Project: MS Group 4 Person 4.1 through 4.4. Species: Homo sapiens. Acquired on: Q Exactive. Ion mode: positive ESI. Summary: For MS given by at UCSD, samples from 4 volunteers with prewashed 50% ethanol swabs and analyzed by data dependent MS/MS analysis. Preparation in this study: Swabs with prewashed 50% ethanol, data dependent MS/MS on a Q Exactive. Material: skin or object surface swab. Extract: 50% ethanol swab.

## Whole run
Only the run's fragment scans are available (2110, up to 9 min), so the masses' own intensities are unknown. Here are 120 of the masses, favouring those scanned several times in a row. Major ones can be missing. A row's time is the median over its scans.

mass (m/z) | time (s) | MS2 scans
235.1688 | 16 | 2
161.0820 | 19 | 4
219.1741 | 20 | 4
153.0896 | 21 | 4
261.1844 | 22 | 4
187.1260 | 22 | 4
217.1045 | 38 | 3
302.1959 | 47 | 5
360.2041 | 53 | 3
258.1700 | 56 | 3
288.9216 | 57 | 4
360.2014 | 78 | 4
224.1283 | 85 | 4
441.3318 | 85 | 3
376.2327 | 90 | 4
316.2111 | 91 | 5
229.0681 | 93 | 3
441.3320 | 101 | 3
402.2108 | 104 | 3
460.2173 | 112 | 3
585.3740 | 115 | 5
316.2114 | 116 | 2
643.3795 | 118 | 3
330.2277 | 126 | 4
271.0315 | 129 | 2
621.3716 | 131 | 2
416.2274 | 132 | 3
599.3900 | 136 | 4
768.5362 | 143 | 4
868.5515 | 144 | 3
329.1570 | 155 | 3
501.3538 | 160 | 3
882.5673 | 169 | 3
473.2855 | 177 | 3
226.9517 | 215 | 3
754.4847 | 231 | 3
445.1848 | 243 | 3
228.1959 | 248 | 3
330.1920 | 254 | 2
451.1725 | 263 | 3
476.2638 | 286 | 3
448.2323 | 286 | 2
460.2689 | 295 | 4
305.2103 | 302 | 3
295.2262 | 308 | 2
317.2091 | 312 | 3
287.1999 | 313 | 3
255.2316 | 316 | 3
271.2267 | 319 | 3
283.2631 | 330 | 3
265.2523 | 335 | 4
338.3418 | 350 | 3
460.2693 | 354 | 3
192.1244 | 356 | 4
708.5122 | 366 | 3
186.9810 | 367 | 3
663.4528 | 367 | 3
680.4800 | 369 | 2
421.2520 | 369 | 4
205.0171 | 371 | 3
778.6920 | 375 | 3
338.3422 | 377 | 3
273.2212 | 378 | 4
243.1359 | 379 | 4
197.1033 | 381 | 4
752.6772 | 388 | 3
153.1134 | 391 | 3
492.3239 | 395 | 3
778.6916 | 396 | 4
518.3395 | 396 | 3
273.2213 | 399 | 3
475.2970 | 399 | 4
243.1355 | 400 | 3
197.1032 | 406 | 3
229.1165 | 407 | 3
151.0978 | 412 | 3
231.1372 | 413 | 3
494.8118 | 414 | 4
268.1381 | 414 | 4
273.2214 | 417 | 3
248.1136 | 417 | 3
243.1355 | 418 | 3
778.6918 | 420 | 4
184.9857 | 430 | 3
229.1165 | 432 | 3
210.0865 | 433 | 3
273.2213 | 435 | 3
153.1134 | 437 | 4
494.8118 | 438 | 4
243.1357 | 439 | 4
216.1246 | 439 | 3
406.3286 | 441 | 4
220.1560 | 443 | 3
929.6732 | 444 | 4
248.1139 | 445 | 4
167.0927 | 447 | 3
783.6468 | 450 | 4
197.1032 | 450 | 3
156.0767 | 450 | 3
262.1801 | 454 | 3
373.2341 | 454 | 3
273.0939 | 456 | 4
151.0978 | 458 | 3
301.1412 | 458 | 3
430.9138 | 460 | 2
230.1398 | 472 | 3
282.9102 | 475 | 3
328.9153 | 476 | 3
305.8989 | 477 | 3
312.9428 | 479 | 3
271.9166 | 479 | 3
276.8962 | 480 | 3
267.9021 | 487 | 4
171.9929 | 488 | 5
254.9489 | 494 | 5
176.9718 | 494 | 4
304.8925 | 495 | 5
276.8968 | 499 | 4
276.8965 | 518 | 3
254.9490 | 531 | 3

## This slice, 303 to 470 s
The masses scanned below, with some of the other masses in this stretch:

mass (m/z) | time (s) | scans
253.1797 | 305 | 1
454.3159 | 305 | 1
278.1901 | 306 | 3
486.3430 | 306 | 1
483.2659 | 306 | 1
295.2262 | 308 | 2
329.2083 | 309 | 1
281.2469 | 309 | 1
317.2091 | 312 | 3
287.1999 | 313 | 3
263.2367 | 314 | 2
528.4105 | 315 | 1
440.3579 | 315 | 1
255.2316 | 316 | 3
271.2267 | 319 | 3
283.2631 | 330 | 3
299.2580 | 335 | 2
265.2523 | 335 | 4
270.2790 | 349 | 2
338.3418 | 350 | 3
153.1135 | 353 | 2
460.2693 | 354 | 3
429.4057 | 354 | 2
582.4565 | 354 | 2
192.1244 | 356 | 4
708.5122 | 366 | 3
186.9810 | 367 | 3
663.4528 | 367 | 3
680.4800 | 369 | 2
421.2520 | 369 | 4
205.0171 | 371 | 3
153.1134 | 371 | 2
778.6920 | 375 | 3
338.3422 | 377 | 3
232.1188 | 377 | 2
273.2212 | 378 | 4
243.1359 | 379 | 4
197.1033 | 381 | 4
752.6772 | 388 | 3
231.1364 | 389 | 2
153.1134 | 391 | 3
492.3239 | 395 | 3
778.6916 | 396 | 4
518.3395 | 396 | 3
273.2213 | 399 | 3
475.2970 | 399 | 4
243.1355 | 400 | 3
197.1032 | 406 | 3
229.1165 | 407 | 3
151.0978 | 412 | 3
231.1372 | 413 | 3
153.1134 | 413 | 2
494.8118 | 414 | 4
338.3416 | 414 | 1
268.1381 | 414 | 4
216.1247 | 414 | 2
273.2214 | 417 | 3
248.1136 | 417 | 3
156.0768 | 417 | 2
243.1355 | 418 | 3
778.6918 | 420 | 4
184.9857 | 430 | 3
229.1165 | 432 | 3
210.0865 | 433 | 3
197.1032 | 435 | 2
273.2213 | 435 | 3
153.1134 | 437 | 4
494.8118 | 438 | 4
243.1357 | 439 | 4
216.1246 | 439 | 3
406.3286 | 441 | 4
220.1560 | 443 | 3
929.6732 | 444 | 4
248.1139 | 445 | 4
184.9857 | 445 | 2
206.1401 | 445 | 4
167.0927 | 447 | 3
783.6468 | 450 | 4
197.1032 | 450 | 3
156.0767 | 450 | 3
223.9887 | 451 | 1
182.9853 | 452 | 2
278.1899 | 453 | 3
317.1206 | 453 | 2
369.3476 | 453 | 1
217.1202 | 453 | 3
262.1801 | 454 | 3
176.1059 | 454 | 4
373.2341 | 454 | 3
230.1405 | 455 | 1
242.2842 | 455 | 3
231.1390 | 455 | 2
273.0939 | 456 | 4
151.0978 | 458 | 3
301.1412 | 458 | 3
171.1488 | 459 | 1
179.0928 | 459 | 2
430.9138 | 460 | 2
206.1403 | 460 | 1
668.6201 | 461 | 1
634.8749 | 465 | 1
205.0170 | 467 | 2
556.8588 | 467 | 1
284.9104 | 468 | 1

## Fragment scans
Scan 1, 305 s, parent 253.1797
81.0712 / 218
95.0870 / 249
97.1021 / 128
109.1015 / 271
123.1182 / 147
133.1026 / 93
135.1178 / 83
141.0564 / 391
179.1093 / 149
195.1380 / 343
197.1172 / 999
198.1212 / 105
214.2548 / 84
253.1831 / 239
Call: Likely formula C15H24O3 ([M+H]+, ion C15H25O3+).
Assigned peaks:
- 253.1831 = C15H25O3+ (precursor)
- 197.1172 = C11H17O3+ loss of C4H8
- 195.1380 = C12H19O2+ loss of C3H6O
- 135.1178 = C10H15+ loss of C5H10O3
- 109.1015 = C8H13+ loss of C7H12O3
- 97.1021 = C7H13+ loss of C8H12O3

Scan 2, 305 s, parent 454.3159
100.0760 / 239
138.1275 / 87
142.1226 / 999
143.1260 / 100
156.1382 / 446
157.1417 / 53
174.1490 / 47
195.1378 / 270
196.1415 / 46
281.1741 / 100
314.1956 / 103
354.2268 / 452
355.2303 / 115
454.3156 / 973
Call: Likely formula C25H43NO6 ([M+H]+, ion C25H44NO6+).
Assigned peaks:
- 454.3156 = C25H44NO6+ (precursor)
- 354.2268 = C19H32NO5+ loss of C6H12O
- 314.1956 = C16H28NO5+ loss of C9H16O
- 281.1741 = C16H25O4+ loss of C9H19NO2
- 195.1378 = C12H19O2+
- 174.1490 = C9H20NO2+
- 156.1382 = C9H18NO+
- 142.1226 = C8H16NO+
- 138.1275 = C9H16N+
- 100.0760 = C5H10NO+

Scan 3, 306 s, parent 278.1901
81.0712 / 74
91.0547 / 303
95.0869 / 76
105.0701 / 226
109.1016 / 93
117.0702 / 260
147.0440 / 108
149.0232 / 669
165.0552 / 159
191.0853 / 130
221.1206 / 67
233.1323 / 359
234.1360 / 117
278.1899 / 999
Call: The ion is C20H24N+.
Assigned peaks:
- 278.1899 = C20H24N+ (precursor)
- 233.1323 = C18H17+ loss of C2H7N
- 191.0853 = C15H11+ loss of C5H13N
- 117.0702 = C9H9+ loss of C11H15N
- 109.1016 = C8H13+ loss of C12H11N
- 105.0701 = C8H9+ loss of C12H15N
- 91.0547 = C7H7+ loss of C13H17N

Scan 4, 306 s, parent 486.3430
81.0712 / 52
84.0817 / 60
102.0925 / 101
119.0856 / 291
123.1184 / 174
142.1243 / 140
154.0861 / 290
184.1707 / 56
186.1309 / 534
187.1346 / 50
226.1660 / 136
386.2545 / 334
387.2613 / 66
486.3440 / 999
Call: Candidate ion formulas, none certain: C27H52NO2S2+ 0.44. Fragments with one fitting formula: 119.0856 C9H11+, 84.0817 C5H10N+.

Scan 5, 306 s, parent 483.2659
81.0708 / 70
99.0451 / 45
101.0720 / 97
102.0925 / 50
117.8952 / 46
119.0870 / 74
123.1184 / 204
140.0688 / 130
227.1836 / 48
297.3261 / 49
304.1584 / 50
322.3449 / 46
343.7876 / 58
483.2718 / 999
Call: Fragments with one fitting formula: 101.0720 C4H9N2O+, 99.0451 C5H7O2+, 81.0708 C6H9+.

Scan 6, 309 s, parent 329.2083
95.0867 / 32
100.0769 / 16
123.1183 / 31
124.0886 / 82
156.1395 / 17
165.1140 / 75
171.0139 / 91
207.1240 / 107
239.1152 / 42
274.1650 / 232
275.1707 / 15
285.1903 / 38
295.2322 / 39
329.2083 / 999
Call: Fragments with one fitting formula: 156.1395 C9H18NO+.

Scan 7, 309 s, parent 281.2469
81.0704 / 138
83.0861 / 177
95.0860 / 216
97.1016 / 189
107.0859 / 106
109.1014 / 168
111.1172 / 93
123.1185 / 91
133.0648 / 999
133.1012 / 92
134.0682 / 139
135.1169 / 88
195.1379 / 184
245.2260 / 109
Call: The ion is C18H33O2+.
Assigned peaks:
- 245.2260 = C18H29+ loss of 2 H2O
- 195.1379 = C12H19O2+ loss of C6H14
- 135.1169 = C10H15+ loss of C8H18O2
- 133.1012 = C10H13+
- 111.1172 = C8H15+ loss of C10H18O2
- 109.1014 = C8H13+ loss of C10H20O2
- 107.0859 = C8H11+ loss of C10H22O2
- 97.1016 = C7H13+ loss of C11H20O2
- 95.0860 = C7H11+ loss of C11H22O2
- 83.0861 = C6H11+ loss of C12H22O2
- 81.0704 = C6H9+

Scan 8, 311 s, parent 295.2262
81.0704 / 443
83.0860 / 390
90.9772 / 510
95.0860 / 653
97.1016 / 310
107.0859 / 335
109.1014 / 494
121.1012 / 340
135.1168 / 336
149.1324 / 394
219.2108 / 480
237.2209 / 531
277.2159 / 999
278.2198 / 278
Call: The ion is C18H31O3+.
Assigned peaks:
- 277.2159 = C18H29O2+ loss of H2O
- 237.2209 = C16H29O+ loss of C2H2O2
- 219.2108 = C16H27+ loss of C2H4O3
- 149.1324 = C11H17+ loss of C7H14O3
- 135.1168 = C10H15+ loss of C8H16O3
- 121.1012 = C9H13+ loss of C9H18O3
- 109.1014 = C8H13+ loss of C10H18O3
- 107.0859 = C8H11+ loss of C10H20O3
- 97.1016 = C7H13+ loss of C11H18O3
- 95.0860 = C7H11+
- 83.0860 = C6H11+
- 81.0704 = C6H9+

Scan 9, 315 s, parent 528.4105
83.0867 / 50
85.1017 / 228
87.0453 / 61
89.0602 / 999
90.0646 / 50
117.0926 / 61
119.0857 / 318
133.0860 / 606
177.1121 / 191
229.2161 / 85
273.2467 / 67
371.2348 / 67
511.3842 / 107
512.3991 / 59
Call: Likely formula C26H54O9 ([M+NH4]+, ion C26H58NO9+).
Assigned peaks:
- 511.3842 = C26H55O9+ loss of NH3
- 229.2161 = C14H29O2+
- 177.1121 = C8H17O4+
- 133.0860 = C6H13O3+
- 119.0857 = C9H11+
- 89.0602 = C4H9O2+
- 85.1017 = C6H13+
- 83.0867 = C6H11+
Chance of each structure for C26H54O9 [M+NH4]+:
- 0.46 CCCCCCCCCCOCCOCCOCCOCCOCCOCCOCCOCCO
- 0.05 CC(C)CCCCCCCOCCOCCOCCOCCOCCOCCOCCOCCO
- 0.49 none of these

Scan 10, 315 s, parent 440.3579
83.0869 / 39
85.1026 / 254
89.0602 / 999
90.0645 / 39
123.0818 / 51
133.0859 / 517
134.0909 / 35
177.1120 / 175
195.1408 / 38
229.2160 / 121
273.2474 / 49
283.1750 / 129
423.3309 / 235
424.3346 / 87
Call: Likely formula C22H46O7 ([M+NH4]+, ion C22H50NO7+). Class: Organooxygen compounds.
Assigned peaks:
- 423.3309 = C22H47O7+ loss of NH3
- 283.1750 = C12H27O7+ loss of C10H23N
- 229.2160 = C14H29O2+
- 177.1120 = C8H17O4+
- 133.0859 = C6H13O3+
- 89.0602 = C4H9O2+
Chance of each structure for C22H46O7 [M+NH4]+:
- 0.45 CCCCCCCCCCOCCOCCOCCOCCOCCOCCO
- 0.06 CC(C)CCCCCCCOCCOCCOCCOCCOCCOCCO
- 0.49 none of these

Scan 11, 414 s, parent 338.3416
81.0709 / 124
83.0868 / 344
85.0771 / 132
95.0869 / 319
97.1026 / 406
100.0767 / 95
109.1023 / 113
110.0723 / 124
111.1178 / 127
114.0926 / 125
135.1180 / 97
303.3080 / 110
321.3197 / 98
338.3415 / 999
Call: Tentatively the lipid FA 22:1 amide (C22H43NO, [M+H]+).

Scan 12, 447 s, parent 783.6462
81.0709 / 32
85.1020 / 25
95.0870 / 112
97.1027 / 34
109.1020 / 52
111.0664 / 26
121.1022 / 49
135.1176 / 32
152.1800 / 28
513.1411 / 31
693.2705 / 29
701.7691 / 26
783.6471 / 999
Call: Tentative composition C48H88NaO6+.

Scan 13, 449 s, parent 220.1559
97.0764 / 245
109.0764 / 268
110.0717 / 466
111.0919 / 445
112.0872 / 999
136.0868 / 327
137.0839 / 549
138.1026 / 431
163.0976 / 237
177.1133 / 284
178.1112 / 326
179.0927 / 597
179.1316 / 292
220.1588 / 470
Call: Tentative composition C11H18N5+.
Assigned peaks:
- 220.1588 = C11H18N5+ (precursor)
- 163.0976 = C8H11N4+ loss of C3H7N
- 138.1026 = C7H12N3+ loss of C4H6N2
- 136.0868 = C7H10N3+ loss of C4H8N2
- 112.0872 = C5H10N3+ loss of C6H8N2
- 111.0919 = C6H11N2+ loss of C5H7N3
- 110.0717 = C5H8N3+ loss of C6H10N2
- 109.0764 = C6H9N2+ loss of C5H9N3
- 97.0764 = C5H9N2+ loss of C6H9N3

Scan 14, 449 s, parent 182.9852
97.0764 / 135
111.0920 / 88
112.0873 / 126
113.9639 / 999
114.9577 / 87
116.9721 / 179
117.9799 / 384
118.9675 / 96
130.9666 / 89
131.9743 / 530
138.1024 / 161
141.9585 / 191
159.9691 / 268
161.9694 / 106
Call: Likely inorganic or metal-containing ion.

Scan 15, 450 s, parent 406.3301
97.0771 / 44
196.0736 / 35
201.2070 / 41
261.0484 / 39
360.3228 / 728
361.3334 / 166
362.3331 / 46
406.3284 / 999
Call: Tentative composition C23H45NNaO3+. A better scan would help confirm this.
Assigned peaks:
- 406.3284 = C23H45NNaO3+ (precursor)
- 360.3228 = C22H43NNaO+ loss of CH2O2

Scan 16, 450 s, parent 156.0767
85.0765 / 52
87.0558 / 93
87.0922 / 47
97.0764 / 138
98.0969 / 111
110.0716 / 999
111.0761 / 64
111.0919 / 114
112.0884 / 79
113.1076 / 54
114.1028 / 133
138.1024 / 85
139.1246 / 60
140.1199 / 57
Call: [M+H]+ of C6H9N3O2; best candidate, uncertain: histidine, NC(Cc1c[nH]cn1)C(=O)O.
Assigned peaks:
- 110.0716 = C5H8N3+ loss of CH2O2
- 97.0764 = C5H9N2+ loss of CHNO2
- 87.0558 = C3H7N2O+ loss of C3H3NO
- 85.0765 = C4H9N2+ loss of C2HNO2
Chance of each structure for C6H9N3O2 [M+H]+:
- 0.54 histidine, NC(Cc1c[nH]cn1)C(=O)O
- 0.46 none of these

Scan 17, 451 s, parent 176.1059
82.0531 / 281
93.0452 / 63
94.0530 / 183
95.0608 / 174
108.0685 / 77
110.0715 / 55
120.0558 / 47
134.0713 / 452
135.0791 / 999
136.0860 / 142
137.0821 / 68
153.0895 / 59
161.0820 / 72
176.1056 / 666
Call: Fragments with one fitting formula: 134.0713 C7H8N3+, 110.0715 C5H8N3+.

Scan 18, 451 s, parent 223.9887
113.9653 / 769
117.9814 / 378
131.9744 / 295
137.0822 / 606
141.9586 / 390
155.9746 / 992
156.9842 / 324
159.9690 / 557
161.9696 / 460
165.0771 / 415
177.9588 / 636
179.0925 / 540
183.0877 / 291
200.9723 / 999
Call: Likely inorganic or metal-containing ion. A better scan would help confirm this.

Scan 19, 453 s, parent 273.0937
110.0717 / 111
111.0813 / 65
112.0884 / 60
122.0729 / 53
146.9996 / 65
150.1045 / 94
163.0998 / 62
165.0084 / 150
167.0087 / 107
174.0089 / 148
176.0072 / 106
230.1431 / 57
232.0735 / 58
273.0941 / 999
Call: Fragments with one fitting formula: 111.0813 C7H11O+.

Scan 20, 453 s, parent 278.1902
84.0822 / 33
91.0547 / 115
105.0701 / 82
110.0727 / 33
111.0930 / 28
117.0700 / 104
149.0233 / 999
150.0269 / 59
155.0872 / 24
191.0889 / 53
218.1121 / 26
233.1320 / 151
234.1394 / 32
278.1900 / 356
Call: The ion is C20H24N+. Some main peaks are unassigned, so the spectrum may be mixed.

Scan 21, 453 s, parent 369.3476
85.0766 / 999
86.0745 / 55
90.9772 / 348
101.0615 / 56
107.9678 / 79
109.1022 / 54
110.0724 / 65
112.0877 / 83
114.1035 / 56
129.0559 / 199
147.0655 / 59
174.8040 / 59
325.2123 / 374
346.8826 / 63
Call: Fragments with one fitting formula: 109.1022 C8H13+, 85.0766 C4H9N2+.

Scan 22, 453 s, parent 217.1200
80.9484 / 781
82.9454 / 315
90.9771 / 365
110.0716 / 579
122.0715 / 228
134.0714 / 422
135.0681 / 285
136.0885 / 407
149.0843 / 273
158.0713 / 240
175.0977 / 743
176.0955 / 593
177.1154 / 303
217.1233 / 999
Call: Fragments with one fitting formula: 158.0713 C9H8N3+, 134.0714 C7H8N3+, 122.0715 C6H8N3+, 110.0716 C5H8N3+.

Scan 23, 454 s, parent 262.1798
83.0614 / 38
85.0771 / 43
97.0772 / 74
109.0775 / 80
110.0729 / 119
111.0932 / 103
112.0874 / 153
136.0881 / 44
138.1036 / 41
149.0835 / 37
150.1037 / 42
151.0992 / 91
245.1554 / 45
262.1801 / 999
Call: Tentative composition C16H24NO2+.

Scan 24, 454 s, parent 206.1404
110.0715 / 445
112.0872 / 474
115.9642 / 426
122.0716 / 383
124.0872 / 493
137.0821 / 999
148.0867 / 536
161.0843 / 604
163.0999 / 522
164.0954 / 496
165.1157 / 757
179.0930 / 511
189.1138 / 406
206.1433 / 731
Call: Mass differences fit NH3 to 189.1138. Fragments with one fitting formula: 148.0867 C8H10N3+, 124.0872 C6H10N3+, 122.0716 C6H8N3+, 112.0872 C5H10N3+, 110.0715 C5H8N3+.

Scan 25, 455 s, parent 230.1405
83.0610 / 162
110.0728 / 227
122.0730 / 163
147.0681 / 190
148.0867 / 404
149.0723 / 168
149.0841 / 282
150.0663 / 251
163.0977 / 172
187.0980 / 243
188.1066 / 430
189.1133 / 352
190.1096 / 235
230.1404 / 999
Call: Tentative composition C12H16N5+. This ion alone may not settle the call.

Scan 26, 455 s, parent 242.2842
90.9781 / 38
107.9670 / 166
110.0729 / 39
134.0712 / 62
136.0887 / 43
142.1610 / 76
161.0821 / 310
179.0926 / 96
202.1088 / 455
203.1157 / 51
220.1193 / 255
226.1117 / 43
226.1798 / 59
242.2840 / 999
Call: Tentative composition C16H36N+. Some main peaks are unassigned, so the spectrum may be mixed.

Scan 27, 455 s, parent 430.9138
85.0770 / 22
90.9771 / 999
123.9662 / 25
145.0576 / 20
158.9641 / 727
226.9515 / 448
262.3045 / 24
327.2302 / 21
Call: Likely salt cluster ion.

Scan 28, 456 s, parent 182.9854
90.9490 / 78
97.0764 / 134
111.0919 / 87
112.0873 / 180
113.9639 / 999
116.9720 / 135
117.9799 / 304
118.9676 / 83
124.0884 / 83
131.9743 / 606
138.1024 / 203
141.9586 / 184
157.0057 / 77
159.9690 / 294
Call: Likely inorganic or metal-containing ion.

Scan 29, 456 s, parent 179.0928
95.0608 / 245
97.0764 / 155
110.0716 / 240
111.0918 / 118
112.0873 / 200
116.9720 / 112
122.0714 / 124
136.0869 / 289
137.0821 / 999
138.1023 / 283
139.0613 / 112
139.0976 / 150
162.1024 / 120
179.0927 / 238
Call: Likely formula C8H10N4O ([M+H]+, ion C8H11N4O+).
Assigned peaks:
- 179.0927 = C8H11N4O+ (precursor)
- 139.0613 = C5H7N4O+ loss of C3H4
- 137.0821 = C6H9N4+ loss of C2H2O
- 136.0869 = C7H10N3+ loss of HNCO
- 122.0714 = C6H8N3+ loss of C2H3NO
- 112.0873 = C5H10N3+ loss of C3HNO
- 111.0918 = C6H11N2+ loss of C2N2O
- 110.0716 = C5H8N3+ loss of C3H3NO
- 97.0764 = C5H9N2+ loss of C3H2N2O
- 95.0608 = C5H7N2+ loss of C3H4N2O

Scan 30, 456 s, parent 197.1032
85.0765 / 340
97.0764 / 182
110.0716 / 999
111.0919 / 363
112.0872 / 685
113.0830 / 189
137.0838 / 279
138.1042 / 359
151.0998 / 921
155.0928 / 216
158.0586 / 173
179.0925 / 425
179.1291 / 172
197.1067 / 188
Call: Likely formula C8H12N4O2 ([M+H]+, ion C8H13N4O2+).
Assigned peaks:
- 179.0925 = C8H11N4O+ loss of H2O
- 155.0928 = C6H11N4O+ loss of C2H2O
- 113.0830 = C4H9N4+ loss of C4H4O2
- 112.0872 = C5H10N3+ loss of C3H3NO2
- 111.0919 = C6H11N2+ loss of C2H2N2O2
- 110.0716 = C5H8N3+ loss of C3H5NO2
- 97.0764 = C5H9N2+ loss of C3H4N2O2
- 85.0765 = C4H9N2+ loss of C4H4N2O2
Chance of each structure for C8H12N4O2 [M+H]+:
- 0.09 2-acetamido-3-(1H-imidazol-5-yl)propanamide, CC(=O)NC(Cc1cnc[nH]1)C(N)=O
- 0.06 N-acetyl-2-amino-3-(1H-imidazol-5-yl)propanamide, CC(=O)NC(=O)C(N)Cc1cnc[nH]1
- 0.03 CC(=N)NC(Cc1cnc[nH]1)C(=O)O (in silico)
- 0.82 none of these

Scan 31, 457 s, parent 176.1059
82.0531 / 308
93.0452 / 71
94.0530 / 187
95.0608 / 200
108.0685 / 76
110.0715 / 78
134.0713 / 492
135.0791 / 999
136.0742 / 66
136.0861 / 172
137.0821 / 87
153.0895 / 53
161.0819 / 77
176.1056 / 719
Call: Fragments with one fitting formula: 134.0713 C7H8N3+, 110.0715 C5H8N3+.

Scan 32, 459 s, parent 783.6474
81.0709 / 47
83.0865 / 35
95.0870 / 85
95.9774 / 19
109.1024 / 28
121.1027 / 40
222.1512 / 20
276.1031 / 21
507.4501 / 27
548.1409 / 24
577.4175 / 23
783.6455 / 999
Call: Tentative composition C48H88NaO6+.

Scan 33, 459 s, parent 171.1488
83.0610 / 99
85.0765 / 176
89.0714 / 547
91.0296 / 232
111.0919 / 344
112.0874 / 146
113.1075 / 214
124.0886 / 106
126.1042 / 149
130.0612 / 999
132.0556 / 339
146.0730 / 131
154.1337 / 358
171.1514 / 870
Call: Fragments with one fitting formula: 113.1075 C6H13N2+, 111.0919 C6H11N2+, 89.0714 C3H9N2O+, 85.0765 C4H9N2+, 83.0610 C4H7N2+.

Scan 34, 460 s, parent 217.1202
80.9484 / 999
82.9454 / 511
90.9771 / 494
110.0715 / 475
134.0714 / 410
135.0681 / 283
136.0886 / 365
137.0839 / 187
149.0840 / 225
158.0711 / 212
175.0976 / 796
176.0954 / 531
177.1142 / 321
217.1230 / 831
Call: Fragments with one fitting formula: 158.0711 C9H8N3+, 134.0714 C7H8N3+, 110.0715 C5H8N3+.

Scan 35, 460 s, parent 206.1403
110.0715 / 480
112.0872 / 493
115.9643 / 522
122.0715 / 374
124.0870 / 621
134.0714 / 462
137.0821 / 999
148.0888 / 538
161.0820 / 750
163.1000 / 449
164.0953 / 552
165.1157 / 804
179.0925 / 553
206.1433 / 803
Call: Mass differences fit C2H7N to 161.0820. Fragments with one fitting formula: 134.0714 C7H8N3+, 124.0870 C6H10N3+, 122.0715 C6H8N3+, 112.0872 C5H10N3+, 110.0715 C5H8N3+.

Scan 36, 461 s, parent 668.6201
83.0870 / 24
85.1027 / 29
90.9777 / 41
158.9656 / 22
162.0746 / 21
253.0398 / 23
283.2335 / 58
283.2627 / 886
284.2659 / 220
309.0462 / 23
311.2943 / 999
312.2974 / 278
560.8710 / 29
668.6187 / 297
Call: Candidate ion formulas, none certain: C41H82NO5+ 0.72. Top candidate: [M+NH4]+ of C41H78O5. Under C41H82NO5+: peaks explained: 311.2943 C20H39O2+, 283.2627 C18H35O2+.

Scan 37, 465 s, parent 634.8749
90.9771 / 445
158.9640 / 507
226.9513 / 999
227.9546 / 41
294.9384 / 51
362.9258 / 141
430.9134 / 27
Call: Likely salt cluster ion.

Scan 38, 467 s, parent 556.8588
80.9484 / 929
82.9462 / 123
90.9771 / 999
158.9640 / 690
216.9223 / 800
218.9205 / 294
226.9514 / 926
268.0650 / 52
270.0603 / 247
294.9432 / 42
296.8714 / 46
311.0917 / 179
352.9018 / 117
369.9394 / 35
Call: Likely inorganic or metal-containing ion.

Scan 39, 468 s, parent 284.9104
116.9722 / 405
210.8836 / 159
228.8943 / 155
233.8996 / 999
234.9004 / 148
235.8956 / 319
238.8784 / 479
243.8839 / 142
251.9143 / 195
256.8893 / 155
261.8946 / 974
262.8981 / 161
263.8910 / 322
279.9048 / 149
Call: Likely inorganic or metal-containing ion.

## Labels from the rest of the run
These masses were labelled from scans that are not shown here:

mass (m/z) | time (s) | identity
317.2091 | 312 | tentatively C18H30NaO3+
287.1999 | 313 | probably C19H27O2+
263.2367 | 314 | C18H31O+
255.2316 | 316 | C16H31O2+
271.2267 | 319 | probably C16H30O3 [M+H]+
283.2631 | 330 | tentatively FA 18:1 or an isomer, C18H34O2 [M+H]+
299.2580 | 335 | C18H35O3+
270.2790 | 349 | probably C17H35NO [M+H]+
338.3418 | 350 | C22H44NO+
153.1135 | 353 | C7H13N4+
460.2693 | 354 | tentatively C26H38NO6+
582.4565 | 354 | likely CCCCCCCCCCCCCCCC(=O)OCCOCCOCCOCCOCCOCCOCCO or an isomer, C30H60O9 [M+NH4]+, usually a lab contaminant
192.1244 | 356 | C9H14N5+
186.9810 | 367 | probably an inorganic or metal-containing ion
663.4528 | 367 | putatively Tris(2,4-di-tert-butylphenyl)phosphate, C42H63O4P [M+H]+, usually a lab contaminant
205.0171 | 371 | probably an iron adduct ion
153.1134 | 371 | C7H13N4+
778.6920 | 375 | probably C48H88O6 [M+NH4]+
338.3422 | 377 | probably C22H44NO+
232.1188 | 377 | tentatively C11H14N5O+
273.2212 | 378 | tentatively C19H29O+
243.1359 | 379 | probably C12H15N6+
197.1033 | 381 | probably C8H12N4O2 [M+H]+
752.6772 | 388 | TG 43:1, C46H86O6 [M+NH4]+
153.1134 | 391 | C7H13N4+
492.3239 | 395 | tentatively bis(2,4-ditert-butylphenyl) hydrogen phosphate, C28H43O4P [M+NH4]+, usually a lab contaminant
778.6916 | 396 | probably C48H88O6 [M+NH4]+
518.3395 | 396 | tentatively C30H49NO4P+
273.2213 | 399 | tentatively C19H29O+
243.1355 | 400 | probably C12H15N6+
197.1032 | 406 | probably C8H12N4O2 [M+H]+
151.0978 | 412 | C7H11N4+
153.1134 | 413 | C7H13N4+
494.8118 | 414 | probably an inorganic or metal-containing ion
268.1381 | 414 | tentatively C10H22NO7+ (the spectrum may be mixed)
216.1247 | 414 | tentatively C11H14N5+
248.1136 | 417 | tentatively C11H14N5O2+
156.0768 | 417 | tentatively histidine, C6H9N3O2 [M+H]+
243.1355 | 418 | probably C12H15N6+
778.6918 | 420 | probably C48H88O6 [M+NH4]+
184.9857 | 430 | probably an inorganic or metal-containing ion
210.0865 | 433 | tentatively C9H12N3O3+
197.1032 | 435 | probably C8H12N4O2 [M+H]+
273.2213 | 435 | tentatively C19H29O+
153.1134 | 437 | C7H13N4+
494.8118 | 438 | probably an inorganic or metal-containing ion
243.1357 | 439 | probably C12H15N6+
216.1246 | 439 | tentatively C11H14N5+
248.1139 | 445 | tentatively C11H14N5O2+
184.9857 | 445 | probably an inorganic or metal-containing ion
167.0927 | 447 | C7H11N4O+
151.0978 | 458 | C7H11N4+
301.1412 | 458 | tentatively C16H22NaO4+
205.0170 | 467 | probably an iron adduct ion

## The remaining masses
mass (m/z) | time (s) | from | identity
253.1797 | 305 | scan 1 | probably C15H24O3 [M+H]+
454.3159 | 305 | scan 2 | probably C25H43NO6 [M+H]+
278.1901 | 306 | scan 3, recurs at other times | C20H24N+ (perhaps background, or a peak's tail)
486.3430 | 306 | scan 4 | no label
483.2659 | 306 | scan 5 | no label
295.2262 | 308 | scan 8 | C18H31O3+
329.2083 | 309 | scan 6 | no label
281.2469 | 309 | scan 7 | C18H33O2+
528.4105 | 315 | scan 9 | probably C26H54O9 [M+NH4]+, in a PEG-type series, so probably a contaminant
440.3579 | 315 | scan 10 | probably C22H46O7 [M+NH4]+, in a PEG-type series, so probably a contaminant
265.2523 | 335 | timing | probably [M+H-H2O]+ of the molecule that gives 283.2631 (tentatively FA 18:1 or an isomer)
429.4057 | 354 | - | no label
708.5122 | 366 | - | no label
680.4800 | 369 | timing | probably [M+NH4]+ of the molecule that gives 663.4528 (putatively Tris(2,4-di-tert-butylphenyl)phosphate), usually a lab contaminant
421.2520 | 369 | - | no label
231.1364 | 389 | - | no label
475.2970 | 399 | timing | probably [M+H]+ of the molecule that gives 492.3239 (C28H43O4P), usually a lab contaminant
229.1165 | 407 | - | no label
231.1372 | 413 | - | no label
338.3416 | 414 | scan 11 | tentatively FA 22:1 amide, C22H43NO [M+H]+, usually a lab contaminant
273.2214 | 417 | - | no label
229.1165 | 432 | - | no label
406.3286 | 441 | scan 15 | tentatively C23H45NNaO3+
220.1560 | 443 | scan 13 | tentatively C11H18N5+
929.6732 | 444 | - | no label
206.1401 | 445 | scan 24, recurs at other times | no label (perhaps background, or a peak's tail)
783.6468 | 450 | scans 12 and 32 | tentatively C48H88NaO6+
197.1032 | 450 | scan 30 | probably C8H12N4O2 [M+H]+
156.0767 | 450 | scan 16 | tentatively histidine, C6H9N3O2 [M+H]+
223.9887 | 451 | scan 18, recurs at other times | probably an inorganic or metal-containing ion (perhaps background, or a peak's tail)
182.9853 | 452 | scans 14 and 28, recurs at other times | probably an inorganic or metal-containing ion (perhaps background, or a peak's tail)
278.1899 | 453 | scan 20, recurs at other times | probably C20H24N+ (the spectrum may be mixed) (perhaps background, or a peak's tail)
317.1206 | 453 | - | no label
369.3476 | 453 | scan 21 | no label
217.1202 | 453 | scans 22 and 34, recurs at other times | no label (perhaps background, or a peak's tail)
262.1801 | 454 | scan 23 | tentatively C16H24NO2+
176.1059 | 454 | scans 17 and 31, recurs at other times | no label (perhaps background, or a peak's tail)
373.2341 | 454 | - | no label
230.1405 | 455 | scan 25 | tentatively C12H16N5+
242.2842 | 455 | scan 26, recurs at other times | tentatively C16H36N+ (the spectrum may be mixed) (perhaps background, or a peak's tail)
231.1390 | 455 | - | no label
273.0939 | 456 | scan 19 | no label
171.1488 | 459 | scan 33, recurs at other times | no label (perhaps background, or a peak's tail)
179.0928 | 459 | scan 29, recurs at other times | probably C8H10N4O [M+H]+ (perhaps background, or a peak's tail)
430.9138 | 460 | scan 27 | probably a salt cluster ion
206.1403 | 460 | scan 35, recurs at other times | no label (perhaps background, or a peak's tail)
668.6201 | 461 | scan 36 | no label
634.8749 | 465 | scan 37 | probably a salt cluster ion
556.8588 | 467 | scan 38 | probably an inorganic or metal-containing ion
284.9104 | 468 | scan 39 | probably an inorganic or metal-containing ion

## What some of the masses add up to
- At 330 s, 2 masses probably come from one molecule, tentatively FA 18:1 or an isomer (C18H34O2): 283.2631 [M+H]+ and 265.2523 [M+H-H2O]+.
- At 367 s, 2 masses probably come from one molecule, putatively Tris(2,4-di-tert-butylphenyl)phosphate (C42H63O4P), usually a lab contaminant: 663.4528 [M+H]+ and 680.4800 [M+NH4]+.
- At 395 s, 2 masses probably come from one molecule, tentatively bis(2,4-ditert-butylphenyl) hydrogen phosphate (C28H43O4P), usually a lab contaminant: 492.3239 [M+NH4]+ and 475.2970 [M+H]+.